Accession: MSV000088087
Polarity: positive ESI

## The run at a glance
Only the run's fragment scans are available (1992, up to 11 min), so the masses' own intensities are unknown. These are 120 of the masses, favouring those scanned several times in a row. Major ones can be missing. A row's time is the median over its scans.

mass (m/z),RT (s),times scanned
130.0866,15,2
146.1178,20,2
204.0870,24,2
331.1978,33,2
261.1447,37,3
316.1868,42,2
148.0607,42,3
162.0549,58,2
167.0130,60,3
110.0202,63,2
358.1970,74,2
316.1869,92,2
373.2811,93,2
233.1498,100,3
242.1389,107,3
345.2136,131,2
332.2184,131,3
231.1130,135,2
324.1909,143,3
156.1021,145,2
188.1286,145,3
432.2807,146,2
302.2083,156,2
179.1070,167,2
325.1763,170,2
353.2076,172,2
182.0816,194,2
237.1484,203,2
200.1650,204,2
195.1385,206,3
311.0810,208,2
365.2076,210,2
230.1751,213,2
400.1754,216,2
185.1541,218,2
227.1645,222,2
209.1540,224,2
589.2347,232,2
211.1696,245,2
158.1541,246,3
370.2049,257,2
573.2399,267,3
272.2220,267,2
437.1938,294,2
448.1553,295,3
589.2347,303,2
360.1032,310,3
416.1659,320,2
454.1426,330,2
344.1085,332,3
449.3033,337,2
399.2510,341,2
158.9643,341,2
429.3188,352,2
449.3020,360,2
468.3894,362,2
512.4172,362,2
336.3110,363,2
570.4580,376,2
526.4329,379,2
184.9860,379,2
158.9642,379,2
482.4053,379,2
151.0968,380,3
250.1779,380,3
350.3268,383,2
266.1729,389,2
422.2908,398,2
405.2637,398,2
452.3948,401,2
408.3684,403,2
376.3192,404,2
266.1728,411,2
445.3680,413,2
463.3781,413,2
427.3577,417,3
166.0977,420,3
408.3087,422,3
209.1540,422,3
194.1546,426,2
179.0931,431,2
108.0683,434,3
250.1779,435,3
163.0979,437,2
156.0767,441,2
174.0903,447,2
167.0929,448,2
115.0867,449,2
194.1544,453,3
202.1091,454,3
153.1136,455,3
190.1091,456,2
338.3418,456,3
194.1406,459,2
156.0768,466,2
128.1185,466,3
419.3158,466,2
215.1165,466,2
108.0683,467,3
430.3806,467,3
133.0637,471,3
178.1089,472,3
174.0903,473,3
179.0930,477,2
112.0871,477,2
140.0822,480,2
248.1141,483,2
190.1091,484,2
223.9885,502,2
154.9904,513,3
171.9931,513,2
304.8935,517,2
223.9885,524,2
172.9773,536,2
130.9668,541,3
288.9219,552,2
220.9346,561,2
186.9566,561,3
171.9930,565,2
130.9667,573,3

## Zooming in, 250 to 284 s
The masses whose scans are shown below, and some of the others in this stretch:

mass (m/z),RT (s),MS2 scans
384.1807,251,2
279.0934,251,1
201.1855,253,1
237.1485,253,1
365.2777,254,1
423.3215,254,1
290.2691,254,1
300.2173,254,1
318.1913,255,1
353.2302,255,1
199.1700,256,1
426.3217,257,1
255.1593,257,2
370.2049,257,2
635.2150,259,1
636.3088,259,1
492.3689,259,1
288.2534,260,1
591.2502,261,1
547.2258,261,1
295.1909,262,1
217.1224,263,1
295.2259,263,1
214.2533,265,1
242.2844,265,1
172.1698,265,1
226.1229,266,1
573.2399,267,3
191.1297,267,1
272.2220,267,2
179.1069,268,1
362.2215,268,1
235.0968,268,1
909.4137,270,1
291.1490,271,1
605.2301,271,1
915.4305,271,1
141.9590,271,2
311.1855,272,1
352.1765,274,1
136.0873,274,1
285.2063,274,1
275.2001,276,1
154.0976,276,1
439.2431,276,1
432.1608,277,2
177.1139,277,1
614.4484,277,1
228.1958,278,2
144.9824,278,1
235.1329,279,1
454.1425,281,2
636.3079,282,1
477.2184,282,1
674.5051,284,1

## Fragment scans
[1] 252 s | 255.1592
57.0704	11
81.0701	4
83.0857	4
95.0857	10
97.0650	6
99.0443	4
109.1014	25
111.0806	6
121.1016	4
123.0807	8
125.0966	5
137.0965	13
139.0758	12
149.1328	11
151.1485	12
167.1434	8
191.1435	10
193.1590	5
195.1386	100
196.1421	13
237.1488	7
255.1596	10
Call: Ion formula C14H23O4+; adduct and structure open. Confidence 0.99.
Annotated peaks:
255.1596: precursor
237.1488: C14H21O3+ (loss of H2O)
195.1386: C12H19O2+ (loss of C2H4O2)
193.1590: C13H21O+ (loss of CH2O3)
191.1435: C13H19O+ (loss of CH2O2 + H2O)
167.1434: C11H19O+ (loss of C3H4O3)
151.1485: C11H19+
149.1328: C11H17+
139.0758: C8H11O2+
137.0965: C9H13O+
125.0966: C8H13O+
123.0807: C8H11O+
121.1016: C9H13+
111.0806: C7H11O+
109.1014: C8H13+
99.0443: C5H7O2+
97.0650: C6H9O+
95.0857: C7H11+
83.0857: C6H11+
81.0701: C6H9+
57.0704: C4H9+

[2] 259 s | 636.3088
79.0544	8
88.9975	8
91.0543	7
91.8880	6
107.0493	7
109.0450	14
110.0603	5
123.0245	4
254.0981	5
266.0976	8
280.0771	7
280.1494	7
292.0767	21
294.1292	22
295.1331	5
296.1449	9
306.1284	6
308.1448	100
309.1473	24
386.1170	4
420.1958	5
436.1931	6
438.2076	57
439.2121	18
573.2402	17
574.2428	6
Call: Small ions: 110.0603 C6H8NO+, 107.0493 C7H7O+, 91.0543 C7H7+, 79.0544 C6H7+.

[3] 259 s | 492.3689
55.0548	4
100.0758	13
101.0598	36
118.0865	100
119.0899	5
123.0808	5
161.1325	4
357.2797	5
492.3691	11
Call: Ion C29H50NO5+, likely [M+H]+ of C29H49NO5; structure open. Confidence 0.85. Likely class: Steroids and steroid derivatives.
Annotated peaks:
492.3691: precursor
357.2797: C24H37O2+
161.1325: C12H17+
123.0808: C8H11O+
118.0865: C5H12NO2+
101.0598: C5H9O2+
100.0758: C5H10NO+
55.0548: C4H7+
Candidates for C29H49NO5 [M+H]+, with the chance of each:
CC(C)C(NC1CCC2(C)C(C1)CC(O)C1C2CCC2(C)C(C(C)CCC(=O)O)CCC12)C(=O)O: 29%
none of these: 71%

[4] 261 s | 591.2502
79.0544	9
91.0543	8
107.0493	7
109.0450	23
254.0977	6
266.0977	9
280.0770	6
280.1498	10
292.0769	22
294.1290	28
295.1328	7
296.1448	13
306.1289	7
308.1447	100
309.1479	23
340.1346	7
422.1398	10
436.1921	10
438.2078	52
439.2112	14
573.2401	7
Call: Ion C33H36FN2O7+, likely [M+H]+ of C33H35FN2O7; structure open. Confidence 0.96.
Annotated peaks:
573.2401: C33H34FN2O6+ (loss of H2O)
422.1398: C24H21FNO5+
280.1498: C19H19FN+
109.0450: C7H6F+
107.0493: C7H7O+
91.0543: C7H7+
79.0544: C6H7+

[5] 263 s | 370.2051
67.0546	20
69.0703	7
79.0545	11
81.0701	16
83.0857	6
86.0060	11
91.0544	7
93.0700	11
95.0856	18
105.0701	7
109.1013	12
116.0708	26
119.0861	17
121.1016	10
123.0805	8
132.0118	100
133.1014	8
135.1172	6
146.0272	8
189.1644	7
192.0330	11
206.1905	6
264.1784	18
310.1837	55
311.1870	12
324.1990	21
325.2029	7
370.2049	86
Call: Ion C19H32NO4S+, likely [M+H]+ of C19H31NO4S; structure open. Confidence 0.87. Likely class: Carboxylic acids and derivatives.
Annotated peaks:
370.2049: precursor
324.1990: C18H30NO2S+ (loss of CH2O2)
310.1837: C17H28NO2S+ (loss of C2H4O2)
264.1784: C16H26NS+
206.1905: C14H24N+
192.0330: C6H10NO4S+
189.1644: C14H21+
146.0272: C5H8NO2S+
135.1172: C10H15+
133.1014: C10H13+
132.0118: C4H6NO2S+
123.0805: C8H11O+
121.1016: C9H13+
119.0861: C9H11+
116.0708: C5H10NO2+
109.1013: C8H13+
105.0701: C8H9+
95.0856: C7H11+
93.0700: C7H9+
91.0544: C7H7+
86.0060: C3H4NS+
83.0857: C6H11+
81.0701: C6H9+
79.0545: C6H7+
69.0703: C5H9+
67.0546: C5H7+

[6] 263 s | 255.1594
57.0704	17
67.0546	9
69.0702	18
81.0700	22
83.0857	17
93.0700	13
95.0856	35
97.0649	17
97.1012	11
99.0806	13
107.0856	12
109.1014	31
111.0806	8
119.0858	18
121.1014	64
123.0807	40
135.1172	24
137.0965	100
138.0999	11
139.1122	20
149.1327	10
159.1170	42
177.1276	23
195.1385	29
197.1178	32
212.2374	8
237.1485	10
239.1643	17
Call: Ion formula C14H23O4+; adduct and structure open. Confidence 0.97.
Annotated peaks:
237.1485: C14H21O3+ (loss of H2O)
197.1178: C11H17O3+ (loss of C3H6O)
195.1385: C12H19O2+ (loss of C2H4O2)
177.1276: C12H17O+ (loss of C2H6O3)
159.1170: C12H15+
149.1327: C11H17+
139.1122: C9H15O+
137.0965: C9H13O+
135.1172: C10H15+
123.0807: C8H11O+
121.1014: C9H13+
119.0858: C9H11+
111.0806: C7H11O+
109.1014: C8H13+
107.0856: C8H11+
99.0806: C6H11O+
97.1012: C7H13+
97.0649: C6H9O+
95.0856: C7H11+
93.0700: C7H9+
83.0857: C6H11+
81.0700: C6H9+
69.0702: C5H9+
67.0546: C5H7+
57.0704: C4H9+

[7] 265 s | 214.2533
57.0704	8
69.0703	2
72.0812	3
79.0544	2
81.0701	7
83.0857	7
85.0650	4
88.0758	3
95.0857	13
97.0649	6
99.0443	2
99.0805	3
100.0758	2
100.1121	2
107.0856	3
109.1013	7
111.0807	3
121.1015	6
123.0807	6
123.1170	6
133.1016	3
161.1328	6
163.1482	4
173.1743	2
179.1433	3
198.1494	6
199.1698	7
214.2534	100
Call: Tentative composition C14H32N+.

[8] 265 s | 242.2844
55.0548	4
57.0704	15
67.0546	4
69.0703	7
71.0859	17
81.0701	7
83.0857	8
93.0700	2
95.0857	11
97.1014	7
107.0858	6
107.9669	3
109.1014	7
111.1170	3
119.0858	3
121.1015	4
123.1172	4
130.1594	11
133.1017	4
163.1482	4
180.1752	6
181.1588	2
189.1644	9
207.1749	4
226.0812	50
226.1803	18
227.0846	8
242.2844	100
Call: Tentative composition C16H36N+.

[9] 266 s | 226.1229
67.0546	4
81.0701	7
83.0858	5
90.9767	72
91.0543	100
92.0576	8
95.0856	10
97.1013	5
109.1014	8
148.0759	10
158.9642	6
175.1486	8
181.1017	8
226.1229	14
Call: Tentative composition C15H16NO+. Confidence 0.78.
Annotated peaks:
226.1229: precursor
181.1017: C14H13+ (loss of CH3NO)
148.0759: C9H10NO+ (loss of C6H6)
95.0856: C7H11+
91.0543: C7H7+
83.0858: C6H11+
81.0701: C6H9+
67.0546: C5H7+

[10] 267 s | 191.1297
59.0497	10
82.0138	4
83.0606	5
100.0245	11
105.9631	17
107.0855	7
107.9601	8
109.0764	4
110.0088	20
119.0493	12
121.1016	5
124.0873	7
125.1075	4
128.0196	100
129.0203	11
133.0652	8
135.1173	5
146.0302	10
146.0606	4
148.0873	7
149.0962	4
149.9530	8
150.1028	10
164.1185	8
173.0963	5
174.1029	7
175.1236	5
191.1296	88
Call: Small ions: 174.1029 C10H12N3+, 164.1185 C9H14N3+, 150.1028 C8H12N3+, 148.0873 C8H10N3+, 124.0873 C6H10N3+, 59.0497 C3H7O+.

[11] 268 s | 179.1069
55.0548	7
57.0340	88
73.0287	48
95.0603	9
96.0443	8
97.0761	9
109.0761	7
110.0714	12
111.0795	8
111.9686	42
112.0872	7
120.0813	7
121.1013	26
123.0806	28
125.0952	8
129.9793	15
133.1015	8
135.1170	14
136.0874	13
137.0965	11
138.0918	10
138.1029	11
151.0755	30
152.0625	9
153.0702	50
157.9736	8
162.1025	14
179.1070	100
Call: Ion C11H15O2+, likely [M+H]+ of C11H14O2; structure open. Confidence 0.81.
Annotated peaks:
179.1070: precursor
151.0755: C9H11O2+ (loss of C2H4)
137.0965: C9H13O+ (loss of C2H2O)
135.1170: C10H15+ (loss of CO2)
133.1015: C10H13+ (loss of CH2O2)
123.0806: C8H11O+ (loss of C3H4O)
121.1013: C9H13+ (loss of C2H2O2)
73.0287: C3H5O2+
57.0340: C3H5O+
55.0548: C4H7+

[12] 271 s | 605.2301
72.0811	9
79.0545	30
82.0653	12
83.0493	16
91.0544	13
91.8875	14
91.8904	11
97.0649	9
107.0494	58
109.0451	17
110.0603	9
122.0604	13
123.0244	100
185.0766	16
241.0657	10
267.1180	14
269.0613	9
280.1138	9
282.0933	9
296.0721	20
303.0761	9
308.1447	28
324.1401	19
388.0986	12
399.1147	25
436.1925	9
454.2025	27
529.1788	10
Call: Small ions: 122.0604 C7H8NO+, 110.0603 C6H8NO+, 107.0494 C7H7O+, 97.0649 C6H9O+, 91.0544 C7H7+, 83.0493 C5H7O+, 82.0653 C5H8N+, 79.0545 C6H7+, 72.0811 C4H10N+.

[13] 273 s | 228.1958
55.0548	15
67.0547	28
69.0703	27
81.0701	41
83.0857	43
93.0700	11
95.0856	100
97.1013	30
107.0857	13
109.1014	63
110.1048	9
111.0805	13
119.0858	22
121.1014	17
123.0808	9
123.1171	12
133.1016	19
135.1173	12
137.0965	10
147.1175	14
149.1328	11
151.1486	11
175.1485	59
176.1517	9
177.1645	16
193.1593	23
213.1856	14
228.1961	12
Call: Ion formula C13H26NO2+; adduct and structure open. Confidence 1.00. Likely class: Fatty Acyls.
Annotated peaks:
228.1961: precursor
193.1593: C13H21O+ (loss of H2O + NH3)
175.1485: C13H19+ (loss of 2 H2O + NH3)
151.1486: C11H19+ (loss of C2H7NO2)
149.1328: C11H17+
147.1175: C11H15+
135.1173: C10H15+
133.1016: C10H13+
123.1171: C9H15+
123.0808: C8H11O+
121.1014: C9H13+
119.0858: C9H11+
111.0805: C7H11O+
109.1014: C8H13+
107.0857: C8H11+
97.1013: C7H13+
95.0856: C7H11+
93.0700: C7H9+
83.0857: C6H11+
81.0701: C6H9+
69.0703: C5H9+
67.0547: C5H7+
55.0548: C4H7+

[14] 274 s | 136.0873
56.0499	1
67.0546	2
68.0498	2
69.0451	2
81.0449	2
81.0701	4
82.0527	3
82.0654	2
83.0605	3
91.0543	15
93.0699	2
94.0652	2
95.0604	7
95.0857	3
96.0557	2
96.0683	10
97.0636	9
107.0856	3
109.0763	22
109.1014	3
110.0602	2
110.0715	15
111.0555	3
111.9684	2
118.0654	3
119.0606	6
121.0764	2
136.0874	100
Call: Tentative composition C7H10N3+. Confidence 0.77.
Annotated peaks:
136.0874: precursor
119.0606: C7H7N2+ (loss of NH3)
110.0715: C5H8N3+ (loss of C2H2)
109.0763: C6H9N2+ (loss of HCN)
96.0557: C4H6N3+ (loss of C3H4)
95.0604: C5H7N2+ (loss of C2H3N)
94.0652: C6H8N+ (loss of CH2N2)
83.0605: C4H7N2+ (loss of C3H3N)
82.0654: C5H8N+ (loss of C2H2N2)
81.0701: C6H9+ (loss of CHN3)
81.0449: C4H5N2+ (loss of C3H5N)
69.0451: C3H5N2+ (loss of C4H5N)
68.0498: C4H6N+ (loss of C3H4N2)
67.0546: C5H7+ (loss of C2H3N3)
56.0499: C3H6N+ (loss of C4H4N2)

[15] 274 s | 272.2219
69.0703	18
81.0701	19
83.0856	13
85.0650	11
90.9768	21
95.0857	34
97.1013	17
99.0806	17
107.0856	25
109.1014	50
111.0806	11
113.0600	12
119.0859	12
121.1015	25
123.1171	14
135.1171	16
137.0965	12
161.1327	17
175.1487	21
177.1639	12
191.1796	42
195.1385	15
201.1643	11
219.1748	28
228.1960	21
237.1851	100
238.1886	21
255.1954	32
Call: Ion formula C15H30NO3+; adduct and structure open. Confidence 1.00.
Annotated peaks:
255.1954: C15H27O3+ (loss of NH3)
237.1851: C15H25O2+ (loss of H2O + NH3)
228.1960: C13H26NO2+ (loss of C2H4O)
219.1748: C15H23O+ (loss of 2 H2O + NH3)
201.1643: C15H21+
195.1385: C12H19O2+
191.1796: C14H23+
177.1639: C13H21+
175.1487: C13H19+
161.1327: C12H17+
137.0965: C9H13O+
135.1171: C10H15+
123.1171: C9H15+
121.1015: C9H13+
119.0859: C9H11+
113.0600: C6H9O2+
111.0806: C7H11O+
109.1014: C8H13+
107.0856: C8H11+
99.0806: C6H11O+
97.1013: C7H13+
95.0857: C7H11+
85.0650: C5H9O+
83.0856: C6H11+
81.0701: C6H9+
69.0703: C5H9+

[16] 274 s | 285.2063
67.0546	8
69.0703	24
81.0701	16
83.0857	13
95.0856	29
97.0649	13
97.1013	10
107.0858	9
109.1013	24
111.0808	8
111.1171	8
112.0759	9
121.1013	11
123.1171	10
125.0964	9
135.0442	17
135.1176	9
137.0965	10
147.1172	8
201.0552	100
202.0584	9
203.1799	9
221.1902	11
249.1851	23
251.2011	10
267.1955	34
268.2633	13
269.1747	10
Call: Ion formula C16H29O4+; adduct and structure open. Confidence 0.99.
Annotated peaks:
269.1747: C15H25O4+ (loss of CH4)
267.1955: C16H27O3+ (loss of H2O)
249.1851: C16H25O2+ (loss of 2 H2O)
221.1902: C15H25O+ (loss of CH2O2 + H2O)
203.1799: C15H23+
147.1172: C11H15+
137.0965: C9H13O+
135.1176: C10H15+
135.0442: C8H7O2+
125.0964: C8H13O+
123.1171: C9H15+
121.1013: C9H13+
111.1171: C8H15+
111.0808: C7H11O+
109.1013: C8H13+
107.0858: C8H11+
97.1013: C7H13+
97.0649: C6H9O+
95.0856: C7H11+
83.0857: C6H11+
81.0701: C6H9+
69.0703: C5H9+
67.0546: C5H7+

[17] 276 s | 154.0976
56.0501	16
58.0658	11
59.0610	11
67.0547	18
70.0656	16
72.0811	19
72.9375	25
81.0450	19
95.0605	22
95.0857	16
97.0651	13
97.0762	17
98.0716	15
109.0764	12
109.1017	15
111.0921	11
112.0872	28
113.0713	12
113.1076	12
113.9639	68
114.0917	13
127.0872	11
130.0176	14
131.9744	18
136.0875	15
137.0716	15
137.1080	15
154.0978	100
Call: Ion C7H12N3O+, likely [M+H]+ of C7H11N3O; structure open. Confidence 0.83.
Annotated peaks:
154.0978: precursor
137.0716: C7H9N2O+ (loss of NH3)
136.0875: C7H10N3+ (loss of H2O)
127.0872: C6H11N2O+ (loss of HCN)
114.0917: C6H12NO+ (loss of CN2)
113.0713: C5H9N2O+ (loss of C2H3N)
112.0872: C5H10N3+ (loss of C2H2O)
111.0921: C6H11N2+ (loss of HNCO)
109.0764: C6H9N2+ (loss of CH3NO)
98.0716: C4H8N3+ (loss of C3H4O)
97.0762: C5H9N2+ (loss of C2H3NO)
97.0651: C6H9O+ (loss of CH3N3)
95.0605: C5H7N2+ (loss of C2H5NO)
81.0450: C4H5N2+ (loss of C3H7NO)
72.0811: C4H10N+ (loss of C3H2N2O)
70.0656: C4H8N+ (loss of C3H4N2O)
67.0547: C5H7+ (loss of C2H5N3O)
59.0610: C2H7N2+ (loss of C5H5NO)
58.0658: C3H8N+ (loss of C4H4N2O)
56.0501: C3H6N+ (loss of C4H6N2O)

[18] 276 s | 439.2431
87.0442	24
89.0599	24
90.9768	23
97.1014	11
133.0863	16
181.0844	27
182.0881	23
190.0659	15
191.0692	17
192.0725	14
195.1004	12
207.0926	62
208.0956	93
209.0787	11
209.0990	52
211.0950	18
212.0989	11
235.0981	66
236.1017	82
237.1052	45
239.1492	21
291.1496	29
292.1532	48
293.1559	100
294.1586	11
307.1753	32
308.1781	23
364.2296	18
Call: Small ions: 133.0863 C6H13O3+, 97.1014 C7H13+, 89.0599 C4H9O2+, 87.0442 C4H7O2+. Often a marker: 133.0863 (polyethylene glycol unit), 89.0599 (polyethylene glycol unit); isomers are possible.

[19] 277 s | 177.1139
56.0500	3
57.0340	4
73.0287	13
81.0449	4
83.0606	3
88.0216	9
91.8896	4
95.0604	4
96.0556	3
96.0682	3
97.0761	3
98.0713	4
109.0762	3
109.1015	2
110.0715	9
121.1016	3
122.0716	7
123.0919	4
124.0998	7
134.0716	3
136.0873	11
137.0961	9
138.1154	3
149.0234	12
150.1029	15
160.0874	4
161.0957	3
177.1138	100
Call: Tentative composition C9H13N4+. Confidence 0.65.
Annotated peaks:
177.1138: precursor
161.0957: C9H11N3+•
160.0874: C9H10N3+ (loss of NH3)
150.1029: C8H12N3+ (loss of HCN)
136.0873: C7H10N3+ (loss of C2H3N)
134.0716: C7H8N3+ (loss of C2H5N)
123.0919: C7H11N2+ (loss of C2H2N2)
122.0716: C6H8N3+ (loss of C3H5N)
110.0715: C5H8N3+ (loss of C4H5N)
109.0762: C6H9N2+ (loss of C3H4N2)
98.0713: C4H8N3+ (loss of C5H5N)
97.0761: C5H9N2+ (loss of C4H4N2)
96.0556: C4H6N3+ (loss of C5H7N)
95.0604: C5H7N2+ (loss of C4H6N2)
83.0606: C4H7N2+ (loss of C5H6N2)
81.0449: C4H5N2+ (loss of C5H8N2)
56.0500: C3H6N+

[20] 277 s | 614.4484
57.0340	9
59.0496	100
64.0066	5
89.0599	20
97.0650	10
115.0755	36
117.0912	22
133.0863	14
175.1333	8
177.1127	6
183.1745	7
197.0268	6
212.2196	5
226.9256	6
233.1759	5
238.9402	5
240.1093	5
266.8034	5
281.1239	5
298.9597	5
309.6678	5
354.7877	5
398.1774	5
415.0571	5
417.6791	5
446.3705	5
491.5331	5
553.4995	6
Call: Ion C30H64NO11+, likely [M+NH4]+ of C30H60O11; structure open. Confidence 0.89. Likely class: Organooxygen compounds.
Annotated peaks:
281.1239: C11H21O8+
233.1759: C12H25O4+
183.1745: C12H23O+
177.1127: C8H17O4+
175.1333: C9H19O3+
133.0863: C6H13O3+
117.0912: C6H13O2+
115.0755: C6H11O2+
97.0650: C6H9O+
89.0599: C4H9O2+
59.0496: C3H7O+
57.0340: C3H5O+
Candidates for C30H60O11 [M+NH4]+, with the chance of each:
CC(O)COC(C)COC(C)COC(C)COC(C)COC(C)COC(C)COC(C)COC(C)COCC1CO1 (in silico): 16%
CC(CO)OCC(C)OCC(C)OCC(C)OCC(C)OCC(C)OCC(C)OCC(C)OCC(C)OCC1CO1 (in silico): 6%
none of these: 78%

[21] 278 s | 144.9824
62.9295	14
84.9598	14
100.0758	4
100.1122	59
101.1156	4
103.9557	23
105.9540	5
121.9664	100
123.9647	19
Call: Likely inorganic or metal-containing ion. A better scan would help confirm this. Confidence 0.78.

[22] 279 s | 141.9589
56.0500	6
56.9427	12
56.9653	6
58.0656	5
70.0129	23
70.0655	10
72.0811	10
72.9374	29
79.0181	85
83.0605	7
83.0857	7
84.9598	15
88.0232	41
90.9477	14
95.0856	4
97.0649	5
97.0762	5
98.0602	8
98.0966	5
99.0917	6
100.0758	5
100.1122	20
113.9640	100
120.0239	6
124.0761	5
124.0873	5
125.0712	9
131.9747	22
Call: Probably not a sample metabolite as such: iron adduct ion, FeC3H4NO2+. A better scan would help confirm this. Confidence 0.95.

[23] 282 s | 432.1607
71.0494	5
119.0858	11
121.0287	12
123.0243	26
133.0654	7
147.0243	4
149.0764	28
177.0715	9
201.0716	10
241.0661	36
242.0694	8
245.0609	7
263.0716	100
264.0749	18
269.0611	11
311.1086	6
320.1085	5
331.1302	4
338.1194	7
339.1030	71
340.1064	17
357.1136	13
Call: Tentative composition C26H23FNO4+. Confidence 0.59.
Annotated peaks:
357.1136: C23H17O4+ (loss of C3H6FN)
338.1194: C20H17FNO3+ (loss of C6H6O)
311.1086: C19H16FO3+
201.0716: C13H10FO+
177.0715: C11H10FO+
149.0764: C10H10F+
147.0243: C9H4FO+
123.0243: C7H4FO+
121.0287: C7H5O2+
119.0858: C9H11+
71.0494: C4H7O+

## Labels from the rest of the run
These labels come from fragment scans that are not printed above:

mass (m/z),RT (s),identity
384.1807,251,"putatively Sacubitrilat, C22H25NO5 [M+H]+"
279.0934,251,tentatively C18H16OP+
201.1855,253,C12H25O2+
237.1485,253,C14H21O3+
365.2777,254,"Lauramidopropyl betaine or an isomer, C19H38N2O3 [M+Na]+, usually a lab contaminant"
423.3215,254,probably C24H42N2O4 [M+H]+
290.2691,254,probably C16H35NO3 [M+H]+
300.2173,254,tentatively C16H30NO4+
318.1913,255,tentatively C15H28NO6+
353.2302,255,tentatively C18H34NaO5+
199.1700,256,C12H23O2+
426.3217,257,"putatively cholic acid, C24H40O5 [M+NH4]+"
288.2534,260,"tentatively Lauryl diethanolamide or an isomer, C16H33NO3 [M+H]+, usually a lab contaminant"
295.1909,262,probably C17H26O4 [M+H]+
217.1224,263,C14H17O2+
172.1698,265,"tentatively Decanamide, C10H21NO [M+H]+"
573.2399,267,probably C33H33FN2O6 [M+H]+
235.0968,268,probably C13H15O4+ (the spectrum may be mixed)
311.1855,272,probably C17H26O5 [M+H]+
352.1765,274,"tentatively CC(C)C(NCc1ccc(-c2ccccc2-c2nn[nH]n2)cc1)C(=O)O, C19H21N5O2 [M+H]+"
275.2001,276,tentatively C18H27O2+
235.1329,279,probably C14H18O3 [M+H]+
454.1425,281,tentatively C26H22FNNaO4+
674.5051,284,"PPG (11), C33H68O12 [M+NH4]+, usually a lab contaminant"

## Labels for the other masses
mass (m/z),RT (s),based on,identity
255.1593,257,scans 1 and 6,C14H23O4+
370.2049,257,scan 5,probably C19H31NO4S [M+H]+
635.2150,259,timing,probably [M+2Na-H]+ of the molecule that gives 591.2502 (C33H35FN2O7)
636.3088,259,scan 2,not assigned
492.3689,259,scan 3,probably C29H49NO5 [M+H]+
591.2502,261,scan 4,probably C33H35FN2O7 [M+H]+
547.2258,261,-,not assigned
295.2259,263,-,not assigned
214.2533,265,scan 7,tentatively C14H32N+
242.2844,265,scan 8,tentatively C16H36N+
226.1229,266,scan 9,tentatively C15H16NO+
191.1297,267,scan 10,not assigned
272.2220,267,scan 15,C15H30NO3+
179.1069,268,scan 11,probably C11H14O2 [M+H]+
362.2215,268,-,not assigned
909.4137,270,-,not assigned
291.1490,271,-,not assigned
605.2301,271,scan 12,not assigned
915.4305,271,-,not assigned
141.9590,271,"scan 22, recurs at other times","probably an iron adduct ion (perhaps background, or a peak's tail)"
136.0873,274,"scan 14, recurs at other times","tentatively C7H10N3+ (perhaps background, or a peak's tail)"
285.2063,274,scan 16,C16H29O4+
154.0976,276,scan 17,probably C7H11N3O [M+H]+
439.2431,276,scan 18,not assigned
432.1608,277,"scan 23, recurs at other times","tentatively C26H23FNO4+ (perhaps background, or a peak's tail)"
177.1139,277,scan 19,tentatively C9H13N4+
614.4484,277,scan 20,probably C30H60O11 [M+NH4]+
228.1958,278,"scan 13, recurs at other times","C13H26NO2+ (perhaps background, or a peak's tail)"
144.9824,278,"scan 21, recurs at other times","probably an inorganic or metal-containing ion (perhaps background, or a peak's tail)"
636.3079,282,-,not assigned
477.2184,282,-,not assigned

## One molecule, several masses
- At 261 s, 2 masses probably come from one molecule, C33H35FN2O7: 591.2502 [M+H]+ and 635.2150 [M+2Na-H]+.